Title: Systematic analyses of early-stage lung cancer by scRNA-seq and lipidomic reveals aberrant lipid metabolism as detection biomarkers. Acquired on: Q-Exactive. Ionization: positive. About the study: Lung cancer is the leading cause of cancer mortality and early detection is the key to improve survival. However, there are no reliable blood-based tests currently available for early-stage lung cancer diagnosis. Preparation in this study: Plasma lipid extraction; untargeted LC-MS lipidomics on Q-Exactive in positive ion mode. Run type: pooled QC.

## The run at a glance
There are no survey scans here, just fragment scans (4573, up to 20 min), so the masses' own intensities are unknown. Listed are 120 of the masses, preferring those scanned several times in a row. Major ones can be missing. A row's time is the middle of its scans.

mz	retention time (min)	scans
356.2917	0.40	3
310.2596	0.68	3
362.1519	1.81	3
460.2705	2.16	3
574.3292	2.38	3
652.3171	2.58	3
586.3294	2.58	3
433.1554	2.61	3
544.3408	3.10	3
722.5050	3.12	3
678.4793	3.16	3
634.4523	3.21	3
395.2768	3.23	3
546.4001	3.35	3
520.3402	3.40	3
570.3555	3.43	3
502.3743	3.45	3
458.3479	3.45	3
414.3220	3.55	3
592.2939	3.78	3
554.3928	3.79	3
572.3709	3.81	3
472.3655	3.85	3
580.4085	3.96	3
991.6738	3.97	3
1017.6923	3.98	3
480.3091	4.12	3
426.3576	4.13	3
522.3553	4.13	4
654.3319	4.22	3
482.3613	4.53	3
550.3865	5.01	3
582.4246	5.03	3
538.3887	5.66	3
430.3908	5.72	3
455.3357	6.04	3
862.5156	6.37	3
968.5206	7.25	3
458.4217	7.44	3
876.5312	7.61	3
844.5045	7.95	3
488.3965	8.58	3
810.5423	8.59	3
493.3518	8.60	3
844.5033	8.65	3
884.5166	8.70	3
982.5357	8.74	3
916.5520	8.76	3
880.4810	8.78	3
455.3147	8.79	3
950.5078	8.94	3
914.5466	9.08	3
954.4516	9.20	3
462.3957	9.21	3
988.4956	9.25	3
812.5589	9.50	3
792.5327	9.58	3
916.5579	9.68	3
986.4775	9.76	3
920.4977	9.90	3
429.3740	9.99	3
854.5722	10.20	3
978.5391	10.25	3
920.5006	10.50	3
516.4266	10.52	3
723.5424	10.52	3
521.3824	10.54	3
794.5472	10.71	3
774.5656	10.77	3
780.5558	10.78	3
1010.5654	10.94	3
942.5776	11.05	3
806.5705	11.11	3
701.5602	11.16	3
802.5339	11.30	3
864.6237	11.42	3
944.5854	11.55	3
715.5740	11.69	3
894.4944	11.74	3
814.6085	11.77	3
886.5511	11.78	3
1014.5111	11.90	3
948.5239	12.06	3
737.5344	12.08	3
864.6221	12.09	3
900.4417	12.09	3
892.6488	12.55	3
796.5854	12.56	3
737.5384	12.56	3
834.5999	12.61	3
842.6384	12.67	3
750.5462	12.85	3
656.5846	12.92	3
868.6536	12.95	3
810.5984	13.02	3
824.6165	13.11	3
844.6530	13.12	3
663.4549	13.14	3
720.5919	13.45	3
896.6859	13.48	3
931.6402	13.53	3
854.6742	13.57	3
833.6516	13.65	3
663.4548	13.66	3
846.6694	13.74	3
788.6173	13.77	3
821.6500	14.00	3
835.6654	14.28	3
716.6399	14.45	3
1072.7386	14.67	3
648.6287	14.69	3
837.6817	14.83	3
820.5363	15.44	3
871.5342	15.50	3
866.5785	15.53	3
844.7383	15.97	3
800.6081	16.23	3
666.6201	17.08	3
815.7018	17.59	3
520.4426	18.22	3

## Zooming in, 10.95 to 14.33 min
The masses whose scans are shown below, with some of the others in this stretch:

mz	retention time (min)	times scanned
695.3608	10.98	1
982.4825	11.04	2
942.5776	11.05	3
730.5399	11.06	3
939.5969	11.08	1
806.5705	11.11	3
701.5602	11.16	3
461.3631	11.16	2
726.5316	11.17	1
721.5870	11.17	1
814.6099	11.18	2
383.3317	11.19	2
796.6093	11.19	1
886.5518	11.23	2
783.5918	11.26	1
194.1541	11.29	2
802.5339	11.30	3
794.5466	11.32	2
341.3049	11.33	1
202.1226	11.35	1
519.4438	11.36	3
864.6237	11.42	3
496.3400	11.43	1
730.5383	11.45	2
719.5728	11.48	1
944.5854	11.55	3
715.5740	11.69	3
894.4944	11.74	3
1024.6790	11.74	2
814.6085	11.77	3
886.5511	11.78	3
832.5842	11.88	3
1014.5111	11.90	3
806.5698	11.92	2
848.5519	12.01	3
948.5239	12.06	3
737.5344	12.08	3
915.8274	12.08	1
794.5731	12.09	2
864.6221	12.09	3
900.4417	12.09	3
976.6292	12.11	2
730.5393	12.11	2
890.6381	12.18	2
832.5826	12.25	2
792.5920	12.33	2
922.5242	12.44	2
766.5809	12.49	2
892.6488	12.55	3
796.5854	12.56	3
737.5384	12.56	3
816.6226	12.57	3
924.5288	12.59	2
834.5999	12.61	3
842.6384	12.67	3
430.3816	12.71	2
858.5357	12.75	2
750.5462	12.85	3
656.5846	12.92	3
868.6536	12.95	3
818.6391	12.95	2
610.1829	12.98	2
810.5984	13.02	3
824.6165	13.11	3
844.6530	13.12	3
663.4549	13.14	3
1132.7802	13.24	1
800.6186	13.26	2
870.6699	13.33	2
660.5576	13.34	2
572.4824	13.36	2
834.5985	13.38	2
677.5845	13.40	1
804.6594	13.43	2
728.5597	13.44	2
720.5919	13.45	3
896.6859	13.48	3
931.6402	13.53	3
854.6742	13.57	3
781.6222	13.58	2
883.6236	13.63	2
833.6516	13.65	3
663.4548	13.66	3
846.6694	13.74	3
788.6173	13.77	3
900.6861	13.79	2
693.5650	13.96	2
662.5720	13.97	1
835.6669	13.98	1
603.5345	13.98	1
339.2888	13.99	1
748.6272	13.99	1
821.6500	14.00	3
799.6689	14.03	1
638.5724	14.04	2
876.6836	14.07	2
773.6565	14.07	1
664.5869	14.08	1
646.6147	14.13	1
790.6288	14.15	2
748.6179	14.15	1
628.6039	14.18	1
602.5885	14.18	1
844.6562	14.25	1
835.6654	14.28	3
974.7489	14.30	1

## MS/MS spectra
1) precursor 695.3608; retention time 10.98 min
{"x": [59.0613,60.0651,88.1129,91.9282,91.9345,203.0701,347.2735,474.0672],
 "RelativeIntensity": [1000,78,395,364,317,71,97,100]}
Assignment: Low-mass fragments fit 88.1129 C5H14N+, 59.0613 C2H7N2+.

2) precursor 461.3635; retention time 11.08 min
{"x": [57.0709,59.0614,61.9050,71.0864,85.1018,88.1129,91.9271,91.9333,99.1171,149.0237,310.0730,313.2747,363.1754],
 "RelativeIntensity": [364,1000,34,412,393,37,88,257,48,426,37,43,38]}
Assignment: Likely formula C29H48O4 ([M+H]+, ion C29H49O4+). (p = 0.85).
Assigned peaks:
313.2747 C19H37O3+
149.0237 C8H5O3+
99.1171 C7H15+
85.1018 C6H13+
71.0864 C5H11+
57.0709 C4H9+
Candidates for C29H48O4 [M+H]+, with the chance of each:
CC(C)CCCCCCCCOC(=O)c1ccccc1C(=O)OCCCCCCCC(C)C (10%)
1-O-decyl 2-O-undecyl benzene-1,2-dicarboxylate, CCCCCCCCCCCOC(=O)c1ccccc1C(=O)OCCCCCCCCCC (8%)
CC(C)CCCCCCCCCCOC(=O)c1ccccc1C(=O)OCCCCCC(C)C (5%)
1-O-decyl 2-O-(9-methyldecyl) benzene-1,2-dicarboxylate, CCCCCCCCCCOC(=O)c1ccccc1C(=O)OCCCCCCCCC(C)C (4%)
2-O-(8-methylnonyl) 1-O-undecyl benzene-1,2-dicarboxylate, CCCCCCCCCCCOC(=O)c1ccccc1C(=O)OCCCCCCCC(C)C (3%)
other (70%)

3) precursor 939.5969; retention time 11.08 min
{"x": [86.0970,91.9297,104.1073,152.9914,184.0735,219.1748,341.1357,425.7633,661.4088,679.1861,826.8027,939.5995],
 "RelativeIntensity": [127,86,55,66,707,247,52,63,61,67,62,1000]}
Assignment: Low-mass fragments fit 104.1073 C5H14NO+, 86.0970 C5H12N+.

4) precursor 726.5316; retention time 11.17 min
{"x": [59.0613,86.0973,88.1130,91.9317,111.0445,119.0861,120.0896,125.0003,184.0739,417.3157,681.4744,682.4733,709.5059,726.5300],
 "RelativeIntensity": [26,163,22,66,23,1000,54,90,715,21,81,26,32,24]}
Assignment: Low-mass fragments fit 119.0861 C9H11+, 86.0973 C5H12N+.

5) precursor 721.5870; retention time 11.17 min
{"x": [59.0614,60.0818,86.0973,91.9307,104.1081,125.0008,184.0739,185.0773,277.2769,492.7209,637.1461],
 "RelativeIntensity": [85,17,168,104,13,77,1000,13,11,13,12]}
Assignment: Tentatively the lipid SM 34:0;O3 (C39H81N2O7P, [M+H]+). A better scan would help confirm this. (p = 0.63).
Assigned peaks:
125.0008 C2H6O4P+
86.0973 C5H12N+
59.0614 C2H7N2+

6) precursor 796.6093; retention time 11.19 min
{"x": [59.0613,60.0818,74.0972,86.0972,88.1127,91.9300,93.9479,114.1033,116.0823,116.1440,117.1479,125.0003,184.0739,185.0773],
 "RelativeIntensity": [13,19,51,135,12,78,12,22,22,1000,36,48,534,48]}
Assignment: Low-mass fragments fit 116.1440 C7H18N+, 86.0972 C5H12N+, 74.0972 C4H12N+.

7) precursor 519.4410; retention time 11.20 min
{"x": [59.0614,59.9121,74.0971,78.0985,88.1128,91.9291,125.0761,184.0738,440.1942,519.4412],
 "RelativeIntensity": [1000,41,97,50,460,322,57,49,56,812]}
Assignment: Ion formula probably C31H60NaO4+. This ion alone may not settle the call. Some main peaks are unassigned, so the spectrum may be mixed.

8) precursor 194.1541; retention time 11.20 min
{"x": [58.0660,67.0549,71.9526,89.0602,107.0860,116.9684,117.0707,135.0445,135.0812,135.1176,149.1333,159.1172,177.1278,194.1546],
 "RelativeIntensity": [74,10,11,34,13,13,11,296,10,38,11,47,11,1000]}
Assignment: Likely formula C12H19NO ([M+H]+, ion C12H20NO+).

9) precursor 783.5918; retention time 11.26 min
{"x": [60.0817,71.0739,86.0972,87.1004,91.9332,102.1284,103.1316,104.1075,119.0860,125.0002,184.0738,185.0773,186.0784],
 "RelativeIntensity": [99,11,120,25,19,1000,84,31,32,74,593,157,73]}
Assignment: Low-mass fragments fit 102.1284 C6H16N+, 86.0972 C5H12N+, 60.0817 C3H10N+.

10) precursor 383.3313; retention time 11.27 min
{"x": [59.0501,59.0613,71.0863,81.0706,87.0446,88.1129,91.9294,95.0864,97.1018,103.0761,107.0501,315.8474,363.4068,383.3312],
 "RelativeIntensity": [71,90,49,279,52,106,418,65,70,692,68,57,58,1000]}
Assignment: Ion formula C27H43O+; adduct and structure open. A better scan would help confirm this.

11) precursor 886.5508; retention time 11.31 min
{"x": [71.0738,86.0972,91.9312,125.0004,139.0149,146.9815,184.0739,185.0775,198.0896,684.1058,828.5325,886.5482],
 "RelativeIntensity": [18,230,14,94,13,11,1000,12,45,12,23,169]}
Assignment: Ion formula probably C48H82NNaO10P+. This ion alone may not settle the call. (p = 0.61).
Assigned peaks:
86.0972 C5H12N+

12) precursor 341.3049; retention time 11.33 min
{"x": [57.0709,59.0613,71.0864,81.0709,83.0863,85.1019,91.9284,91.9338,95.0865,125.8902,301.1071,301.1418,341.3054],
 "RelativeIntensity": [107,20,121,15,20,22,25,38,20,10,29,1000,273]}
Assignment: Ion formula C21H41O3+; adduct and structure open. Some main peaks are unassigned, so the spectrum may be mixed.

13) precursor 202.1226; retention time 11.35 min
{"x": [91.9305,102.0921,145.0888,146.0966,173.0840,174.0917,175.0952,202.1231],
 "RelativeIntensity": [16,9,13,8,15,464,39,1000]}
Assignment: Tentatively 6-ethoxy-2,4-dimethylquinoline, CCOc1ccc2nc(C)cc(C)c2c1 (C13H15NO, [M+H]+). (p = 0.67).
Assigned peaks:
202.1231 precursor
174.0917 C11H12NO+
Candidates for C13H15NO [M+H]+, with the chance of each:
6-ethoxy-2,4-dimethylquinoline, CCOc1ccc2nc(C)cc(C)c2c1 (67%)
other (33%)

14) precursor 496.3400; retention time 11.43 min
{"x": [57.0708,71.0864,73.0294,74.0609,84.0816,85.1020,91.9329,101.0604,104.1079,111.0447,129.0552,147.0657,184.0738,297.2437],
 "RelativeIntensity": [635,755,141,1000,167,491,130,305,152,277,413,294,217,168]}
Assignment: Ion formula probably C24H51NO7P+. A better scan would help confirm this. (p = 0.71).
Assigned peaks:
297.2437 C18H33O3+
147.0657 C6H11O4+
129.0552 C6H9O3+
111.0447 C6H7O2+
104.1079 C5H14NO+
101.0604 C5H9O2+
85.1020 C6H13+
84.0816 C5H10N+
74.0609 C3H8NO+
73.0294 C3H5O2+
71.0864 C5H11+
57.0708 C4H9+

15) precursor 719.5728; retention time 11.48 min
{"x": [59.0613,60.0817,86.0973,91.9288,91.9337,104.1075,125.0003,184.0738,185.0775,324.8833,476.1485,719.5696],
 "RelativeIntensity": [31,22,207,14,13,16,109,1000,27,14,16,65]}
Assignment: Likely formula C39H79N2O7P ([M+H]+, ion C39H80N2O7P+). (p = 0.87).
Assigned peaks:
719.5696 precursor
125.0003 C2H6O4P+
86.0973 C5H12N+

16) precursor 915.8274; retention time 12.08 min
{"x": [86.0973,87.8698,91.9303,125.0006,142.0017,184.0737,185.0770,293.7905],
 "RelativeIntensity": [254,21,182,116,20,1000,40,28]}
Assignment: Probably SM 49:0;O2, C54H111N2O6P, as [M+H]+. (p = 0.73).
Assigned peaks:
125.0006 C2H6O4P+
86.0973 C5H12N+

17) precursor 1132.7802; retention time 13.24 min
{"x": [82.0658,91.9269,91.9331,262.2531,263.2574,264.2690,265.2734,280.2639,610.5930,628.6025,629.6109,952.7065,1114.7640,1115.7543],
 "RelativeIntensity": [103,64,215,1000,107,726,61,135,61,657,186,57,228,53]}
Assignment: Likely formula C60H109NO18 ([M+H]+, ion C60H110NO18+). (p = 0.97). Likely class: Sphingolipids.
Assigned peaks:
1115.7543 C60H107O18+
1114.7640 C60H108NO17+
629.6109 C39H81O5+
280.2639 C18H34NO+
264.2690 C18H34N+
262.2531 C18H32N+
82.0658 C5H8N+
Candidates for C60H109NO18 [M+H]+, with the chance of each:
CCCCCCCCC=CCCCCCCCCCCCCCC(=O)NC(COC1OC(CO)C(OC2OC(CO)C(OC3OC(CO)C(O)C(O)C3O)C(O)C2O)C(O)C1O)C(O)C=CCCC=CCCCCCCCCC (in silico) (13%)
other (87%)

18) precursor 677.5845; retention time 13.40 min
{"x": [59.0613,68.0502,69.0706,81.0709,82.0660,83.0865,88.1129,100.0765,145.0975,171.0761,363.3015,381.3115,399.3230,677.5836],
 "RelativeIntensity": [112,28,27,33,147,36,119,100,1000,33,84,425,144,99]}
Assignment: Ion formula C41H77N2O5+; adduct and structure open. This ion alone may not settle the call. (p = 0.91).
Assigned peaks:
677.5836 precursor
399.3230 C22H43N2O4+
381.3115 C22H41N2O3+
363.3015 C22H39N2O2+
145.0975 C6H13N2O2+
100.0765 C5H10NO+
88.1129 C5H14N+
82.0660 C5H8N+
59.0613 C2H7N2+

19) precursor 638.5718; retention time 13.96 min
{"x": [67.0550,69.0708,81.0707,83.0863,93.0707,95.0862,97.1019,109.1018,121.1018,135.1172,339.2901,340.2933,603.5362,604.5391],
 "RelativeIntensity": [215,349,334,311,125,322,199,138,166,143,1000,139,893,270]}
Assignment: DG 18:1_18:1, C39H72O5, [M+NH4]+; diacylglycerol by its class-specific fragments.
Assigned peaks:
603.5362 C39H71O4+
339.2901 C21H39O3+
135.1172 C10H15+
121.1018 C9H13+
109.1018 C8H13+
97.1019 C7H13+
95.0862 C7H11+
93.0707 C7H9+
83.0863 C6H11+
81.0707 C6H9+
69.0708 C5H9+
67.0550 C5H7+

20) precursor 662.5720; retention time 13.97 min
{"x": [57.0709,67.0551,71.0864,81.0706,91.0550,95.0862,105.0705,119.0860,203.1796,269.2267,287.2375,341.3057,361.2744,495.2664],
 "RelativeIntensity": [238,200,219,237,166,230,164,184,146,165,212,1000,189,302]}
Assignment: [M+NH4]+ of DG 18:0_20:4, C41H72O5 (rule-based lipid annotation). Double-bond positions are not determined.
Assigned peaks:
361.2744 C23H37O3+
341.3057 C21H41O3+
287.2375 C20H31O+
269.2267 C20H29+
203.1796 C15H23+
119.0860 C9H11+
105.0705 C8H9+
95.0862 C7H11+
91.0550 C7H7+
81.0706 C6H9+
71.0864 C5H11+
67.0551 C5H7+
57.0709 C4H9+

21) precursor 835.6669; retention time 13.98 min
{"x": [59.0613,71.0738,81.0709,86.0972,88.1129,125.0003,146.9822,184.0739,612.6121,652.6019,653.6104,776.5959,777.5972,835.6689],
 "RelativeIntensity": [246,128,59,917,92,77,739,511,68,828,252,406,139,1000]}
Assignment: Ion formula C47H93N2NaO6P+; adduct and structure open. (p = 0.99).
Assigned peaks:
835.6689 precursor
776.5959 C44H84NNaO6P+
88.1129 C5H14N+
86.0972 C5H12N+
81.0709 C6H9+
59.0613 C2H7N2+

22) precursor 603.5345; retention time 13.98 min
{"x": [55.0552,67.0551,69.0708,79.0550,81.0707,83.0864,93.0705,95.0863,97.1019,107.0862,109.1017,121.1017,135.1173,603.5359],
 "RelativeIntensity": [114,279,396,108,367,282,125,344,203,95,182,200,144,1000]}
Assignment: Elutes with scan 19, and the two masses fit one molecule, C39H72O5, as [M+NH4]+ there and [M+H-H2O]+ here. That would make the ion C39H71O4+.
Assigned peaks:
603.5359 precursor
135.1173 C10H15+
121.1017 C9H13+
109.1017 C8H13+
107.0862 C8H11+
97.1019 C7H13+
95.0863 C7H11+
93.0705 C7H9+
83.0864 C6H11+
81.0707 C6H9+
79.0550 C6H7+
69.0708 C5H9+
67.0551 C5H7+
55.0552 C4H7+

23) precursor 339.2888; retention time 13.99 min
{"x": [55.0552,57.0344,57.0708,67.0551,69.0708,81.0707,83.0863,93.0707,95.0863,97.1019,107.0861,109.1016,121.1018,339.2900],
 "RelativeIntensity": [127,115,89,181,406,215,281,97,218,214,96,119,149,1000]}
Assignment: Ion formula C21H39O3+; adduct and structure open. (p = 1.00). Likely class: Glycerolipids. May be an in-source fragment.
Assigned peaks:
339.2900 precursor
121.1018 C9H13+
109.1016 C8H13+
107.0861 C8H11+
97.1019 C7H13+
95.0863 C7H11+
93.0707 C7H9+
83.0863 C6H11+
81.0707 C6H9+
69.0708 C5H9+
67.0551 C5H7+
57.0708 C4H9+
57.0344 C3H5O+
55.0552 C4H7+

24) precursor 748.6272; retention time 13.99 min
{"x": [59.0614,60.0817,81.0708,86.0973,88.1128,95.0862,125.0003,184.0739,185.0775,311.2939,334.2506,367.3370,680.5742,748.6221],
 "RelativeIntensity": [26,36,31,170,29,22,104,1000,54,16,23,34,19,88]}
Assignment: Lipid PC O-34:0 (C42H86NO7P, [M+H]+); chains and positions are not fixed. (p = 0.98).
Assigned peaks:
748.6221 precursor
125.0003 C2H6O4P+
86.0973 C5H12N+

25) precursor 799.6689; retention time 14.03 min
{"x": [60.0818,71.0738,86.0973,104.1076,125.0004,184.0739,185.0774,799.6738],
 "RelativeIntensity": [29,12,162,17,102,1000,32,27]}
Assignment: [M+H]+ of SM 41:2;O2, C46H91N2O6P (rule-based lipid annotation). Only the total of carbons and double bonds is known.
Assigned peaks:
799.6738 precursor
125.0004 C2H6O4P+
86.0973 C5H12N+

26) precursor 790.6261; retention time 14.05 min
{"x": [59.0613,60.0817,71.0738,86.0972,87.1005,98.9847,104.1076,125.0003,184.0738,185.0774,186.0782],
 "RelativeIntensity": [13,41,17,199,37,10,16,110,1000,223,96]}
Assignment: Ion formula C44H89NO8P+; adduct and structure open. (p = 1.00).
Assigned peaks:
125.0003 C2H6O4P+
86.0972 C5H12N+
60.0817 C3H10N+

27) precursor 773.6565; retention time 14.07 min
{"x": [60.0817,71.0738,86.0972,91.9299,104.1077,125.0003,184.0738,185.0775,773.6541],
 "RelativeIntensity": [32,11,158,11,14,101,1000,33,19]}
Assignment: sphingomyelin; SM 39:1;O2; C44H89N2O6P; [M+H]+. Sum composition; the individual chains are not resolved.
Assigned peaks:
773.6541 precursor
125.0003 C2H6O4P+
86.0972 C5H12N+

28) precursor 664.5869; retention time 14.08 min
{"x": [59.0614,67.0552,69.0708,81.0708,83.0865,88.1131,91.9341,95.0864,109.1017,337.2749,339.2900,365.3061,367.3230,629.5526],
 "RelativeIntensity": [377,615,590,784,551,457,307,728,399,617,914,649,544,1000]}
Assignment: Ion formula C41H78NO5+; adduct and structure open. (p = 0.97).
Assigned peaks:
629.5526 C41H73O4+
367.3230 C23H43O3+
365.3061 C23H41O3+
339.2900 C21H39O3+
337.2749 C21H37O3+
109.1017 C8H13+
95.0864 C7H11+
83.0865 C6H11+
81.0708 C6H9+
69.0708 C5H9+
67.0552 C5H7+

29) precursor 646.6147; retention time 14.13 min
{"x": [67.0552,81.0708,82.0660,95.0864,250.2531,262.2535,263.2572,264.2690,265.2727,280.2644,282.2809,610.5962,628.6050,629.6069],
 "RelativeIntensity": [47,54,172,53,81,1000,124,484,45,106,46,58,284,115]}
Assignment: ceramide; Cer 42:3;O2; C42H79NO3; [M+H]+. Sum composition; the individual chains are not resolved.
Assigned peaks:
628.6050 C42H78NO2+
610.5962 C42H76NO+
282.2809 C18H36NO+
280.2644 C18H34NO+
264.2690 C18H34N+
262.2535 C18H32N+
250.2531 C17H32N+
95.0864 C7H11+
82.0660 C5H8N+
81.0708 C6H9+
67.0552 C5H7+

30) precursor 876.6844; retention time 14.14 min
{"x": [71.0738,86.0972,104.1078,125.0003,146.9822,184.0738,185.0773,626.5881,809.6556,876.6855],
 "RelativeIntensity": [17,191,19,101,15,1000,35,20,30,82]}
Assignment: ether phosphatidylcholine; PC O-44:6; C52H94NO7P; [M+H]+.
Assigned peaks:
876.6855 precursor
125.0003 C2H6O4P+
86.0972 C5H12N+

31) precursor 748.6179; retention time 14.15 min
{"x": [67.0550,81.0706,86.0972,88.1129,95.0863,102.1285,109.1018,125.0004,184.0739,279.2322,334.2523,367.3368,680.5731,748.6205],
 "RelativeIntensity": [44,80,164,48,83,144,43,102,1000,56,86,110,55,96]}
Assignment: ether phosphatidylcholine; PC O-34:0; C42H86NO7P; [M+H]+.
Assigned peaks:
748.6205 precursor
680.5731 C41H79NO4P+
367.3368 C27H43+
334.2523 C17H37NO3P+
279.2322 C18H31O2+
125.0004 C2H6O4P+
109.1018 C8H13+
102.1285 C6H16N+
95.0863 C7H11+
88.1129 C5H14N+
86.0972 C5H12N+
81.0706 C6H9+
67.0550 C5H7+

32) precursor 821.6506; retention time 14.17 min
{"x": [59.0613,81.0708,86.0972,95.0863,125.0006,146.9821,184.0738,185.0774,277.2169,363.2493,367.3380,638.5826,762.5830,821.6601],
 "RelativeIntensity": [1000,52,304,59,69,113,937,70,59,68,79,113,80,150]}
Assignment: Elutes with scan 25, and the two masses fit one molecule, C46H91N2O6P, as [M+H]+ there and [M+Na]+ here. That would make the ion C46H91N2NaO6P+.
Assigned peaks:
821.6601 precursor
762.5830 C43H82NNaO6P+
95.0863 C7H11+
86.0972 C5H12N+
81.0708 C6H9+
59.0613 C2H7N2+

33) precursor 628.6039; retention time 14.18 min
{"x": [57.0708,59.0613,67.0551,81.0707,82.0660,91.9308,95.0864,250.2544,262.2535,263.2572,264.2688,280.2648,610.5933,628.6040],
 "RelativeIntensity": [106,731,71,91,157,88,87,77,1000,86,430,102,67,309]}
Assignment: Comes out with scan 29, and together they fit one molecule, C42H79NO3, as [M+H]+ there and [M+H-H2O]+ here. The ion is then C42H78NO2+.
Assigned peaks:
628.6040 precursor
610.5933 C42H76NO+
280.2648 C18H34NO+
264.2688 C18H34N+
262.2535 C18H32N+
250.2544 C17H32N+
95.0864 C7H11+
82.0660 C5H8N+
81.0707 C6H9+
67.0551 C5H7+
57.0708 C4H9+

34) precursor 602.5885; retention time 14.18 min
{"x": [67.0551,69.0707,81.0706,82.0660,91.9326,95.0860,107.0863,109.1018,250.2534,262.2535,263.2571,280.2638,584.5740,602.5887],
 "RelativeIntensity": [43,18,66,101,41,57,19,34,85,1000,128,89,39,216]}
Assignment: Ion formula C40H76NO2+; adduct and structure open. (p = 1.00).
Assigned peaks:
602.5887 precursor
280.2638 C18H34NO+
262.2535 C18H32N+
250.2534 C17H32N+
95.0860 C7H11+
82.0660 C5H8N+
81.0706 C6H9+
67.0551 C5H7+

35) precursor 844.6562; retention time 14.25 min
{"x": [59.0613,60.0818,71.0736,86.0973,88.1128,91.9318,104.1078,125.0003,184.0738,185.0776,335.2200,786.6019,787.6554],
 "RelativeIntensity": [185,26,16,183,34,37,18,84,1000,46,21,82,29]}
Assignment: Ion formula C49H92NNaO6P+; adduct and structure open. This ion alone may not settle the call. (p = 0.90).
Assigned peaks:
86.0973 C5H12N+

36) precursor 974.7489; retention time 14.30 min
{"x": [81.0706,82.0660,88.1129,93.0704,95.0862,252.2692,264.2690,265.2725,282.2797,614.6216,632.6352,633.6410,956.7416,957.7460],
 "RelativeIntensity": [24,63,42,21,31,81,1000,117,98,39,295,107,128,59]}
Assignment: Likely formula C54H103NO13 ([M+H]+, ion C54H104NO13+). (p = 0.99).
Assigned peaks:
956.7416 C54H102NO12+
632.6352 C42H82NO2+
282.2797 C18H36NO+
264.2690 C18H34N+
252.2692 C17H34N+
88.1129 C5H14N+
82.0660 C5H8N+

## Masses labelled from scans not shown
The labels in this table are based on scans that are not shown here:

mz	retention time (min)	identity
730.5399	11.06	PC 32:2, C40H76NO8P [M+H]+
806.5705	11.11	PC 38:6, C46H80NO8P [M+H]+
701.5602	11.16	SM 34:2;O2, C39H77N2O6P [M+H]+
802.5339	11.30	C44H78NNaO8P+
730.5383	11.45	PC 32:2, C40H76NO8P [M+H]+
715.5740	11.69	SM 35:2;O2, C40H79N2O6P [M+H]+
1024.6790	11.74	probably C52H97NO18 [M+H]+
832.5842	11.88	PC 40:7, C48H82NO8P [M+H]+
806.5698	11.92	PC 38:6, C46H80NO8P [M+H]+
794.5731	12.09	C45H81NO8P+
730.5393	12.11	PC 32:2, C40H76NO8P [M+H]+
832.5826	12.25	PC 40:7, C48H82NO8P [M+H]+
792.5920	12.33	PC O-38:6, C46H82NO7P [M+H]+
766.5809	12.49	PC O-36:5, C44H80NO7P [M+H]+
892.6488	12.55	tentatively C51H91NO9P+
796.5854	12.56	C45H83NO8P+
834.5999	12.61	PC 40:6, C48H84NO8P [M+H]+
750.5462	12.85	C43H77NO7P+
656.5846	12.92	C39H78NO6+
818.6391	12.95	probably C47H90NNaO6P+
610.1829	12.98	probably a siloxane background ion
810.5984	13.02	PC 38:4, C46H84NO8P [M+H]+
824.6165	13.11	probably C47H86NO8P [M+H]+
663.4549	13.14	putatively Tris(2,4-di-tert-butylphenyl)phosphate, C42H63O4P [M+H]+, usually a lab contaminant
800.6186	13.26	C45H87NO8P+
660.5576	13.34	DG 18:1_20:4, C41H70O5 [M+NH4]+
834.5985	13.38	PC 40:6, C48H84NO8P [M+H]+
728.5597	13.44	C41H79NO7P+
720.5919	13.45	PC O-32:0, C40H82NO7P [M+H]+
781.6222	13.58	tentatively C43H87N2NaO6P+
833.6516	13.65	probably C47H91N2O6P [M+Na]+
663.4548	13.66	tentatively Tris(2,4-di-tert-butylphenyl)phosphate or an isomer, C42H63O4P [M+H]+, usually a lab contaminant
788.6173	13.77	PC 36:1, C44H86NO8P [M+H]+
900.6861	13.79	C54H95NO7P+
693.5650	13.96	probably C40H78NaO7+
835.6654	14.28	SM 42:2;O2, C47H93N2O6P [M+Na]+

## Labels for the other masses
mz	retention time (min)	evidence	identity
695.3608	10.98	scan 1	unlabelled
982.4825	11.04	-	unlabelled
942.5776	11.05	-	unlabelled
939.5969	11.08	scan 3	unlabelled
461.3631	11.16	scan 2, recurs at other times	probably C29H48O4 [M+H]+ (perhaps background, or a peak's tail)
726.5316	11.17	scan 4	unlabelled
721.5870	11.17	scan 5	tentatively SM 34:0;O3, C39H81N2O7P [M+H]+
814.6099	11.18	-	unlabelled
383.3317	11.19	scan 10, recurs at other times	probably C27H43O+ (perhaps background, or a peak's tail)
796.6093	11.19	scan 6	unlabelled
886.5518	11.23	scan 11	tentatively C48H82NNaO10P+
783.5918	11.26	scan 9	unlabelled
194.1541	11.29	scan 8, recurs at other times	probably C12H19NO [M+H]+ (perhaps background, or a peak's tail)
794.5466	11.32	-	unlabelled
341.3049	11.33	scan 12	probably C21H41O3+ (the spectrum may be mixed)
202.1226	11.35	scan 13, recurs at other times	tentatively 6-ethoxy-2,4-dimethylquinoline, C13H15NO [M+H]+ (perhaps background, or a peak's tail)
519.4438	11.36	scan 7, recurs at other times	tentatively C31H60NaO4+ (the spectrum may be mixed) (perhaps background, or a peak's tail)
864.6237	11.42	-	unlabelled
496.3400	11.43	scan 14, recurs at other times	tentatively C24H51NO7P+ (perhaps background, or a peak's tail)
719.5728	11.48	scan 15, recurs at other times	probably C39H79N2O7P [M+H]+ (perhaps background, or a peak's tail)
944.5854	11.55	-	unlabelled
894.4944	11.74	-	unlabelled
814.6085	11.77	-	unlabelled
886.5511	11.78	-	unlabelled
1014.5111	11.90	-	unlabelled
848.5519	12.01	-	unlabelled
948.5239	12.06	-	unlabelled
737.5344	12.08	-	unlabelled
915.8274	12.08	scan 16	likely SM 49:0;O2, C54H111N2O6P [M+H]+
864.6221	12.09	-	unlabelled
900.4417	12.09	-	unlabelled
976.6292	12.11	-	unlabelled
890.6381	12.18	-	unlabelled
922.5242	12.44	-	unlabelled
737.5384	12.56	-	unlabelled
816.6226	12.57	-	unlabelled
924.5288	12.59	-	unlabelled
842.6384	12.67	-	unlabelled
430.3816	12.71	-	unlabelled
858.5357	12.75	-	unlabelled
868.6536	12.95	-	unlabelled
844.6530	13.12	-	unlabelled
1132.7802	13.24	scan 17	probably C60H109NO18 [M+H]+
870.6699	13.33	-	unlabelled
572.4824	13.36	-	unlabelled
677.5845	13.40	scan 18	probably C41H77N2O5+
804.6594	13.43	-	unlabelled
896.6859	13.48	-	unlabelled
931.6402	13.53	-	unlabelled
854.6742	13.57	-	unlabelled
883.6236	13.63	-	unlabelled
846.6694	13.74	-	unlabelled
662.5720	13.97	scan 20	DG 18:0_20:4, C41H72O5 [M+NH4]+
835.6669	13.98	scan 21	C47H93N2NaO6P+
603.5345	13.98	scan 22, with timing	probably [M+H-H2O]+ of the molecule that gives 638.5724 (DG 18:1_18:1)
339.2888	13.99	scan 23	C21H39O3+
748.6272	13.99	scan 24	PC O-34:0, C42H86NO7P [M+H]+
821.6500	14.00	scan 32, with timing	probably [M+Na]+ of the molecule that gives 799.6689 (SM 41:2;O2)
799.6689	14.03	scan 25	SM 41:2;O2, C46H91N2O6P [M+H]+
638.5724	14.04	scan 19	DG 18:1_18:1, C39H72O5 [M+NH4]+
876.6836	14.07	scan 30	PC O-44:6, C52H94NO7P [M+H]+
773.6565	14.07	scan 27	SM 39:1;O2, C44H89N2O6P [M+H]+
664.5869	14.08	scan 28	C41H78NO5+
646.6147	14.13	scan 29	Cer 42:3;O2, C42H79NO3 [M+H]+
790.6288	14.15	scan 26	C44H89NO8P+
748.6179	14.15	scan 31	PC O-34:0, C42H86NO7P [M+H]+
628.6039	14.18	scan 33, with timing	probably [M+H-H2O]+ of the molecule that gives 646.6147 (Cer 42:3;O2)
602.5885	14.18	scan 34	C40H76NO2+
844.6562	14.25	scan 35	probably C49H92NNaO6P+
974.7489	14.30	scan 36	probably C54H103NO13 [M+H]+

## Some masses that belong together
- At 14.03 min, 2 masses probably come from one molecule, SM 41:2;O2 (C46H91N2O6P): 799.6689 [M+H]+ and 821.6500 [M+Na]+.
- At 14.04 min, 2 masses probably come from one molecule, DG 18:1_18:1 (C39H72O5): 638.5724 [M+NH4]+ and 603.5345 [M+H-H2O]+.
- At 14.13 min, 2 masses probably come from one molecule, Cer 42:3;O2 (C42H79NO3): 646.6147 [M+H]+ and 628.6039 [M+H-H2O]+.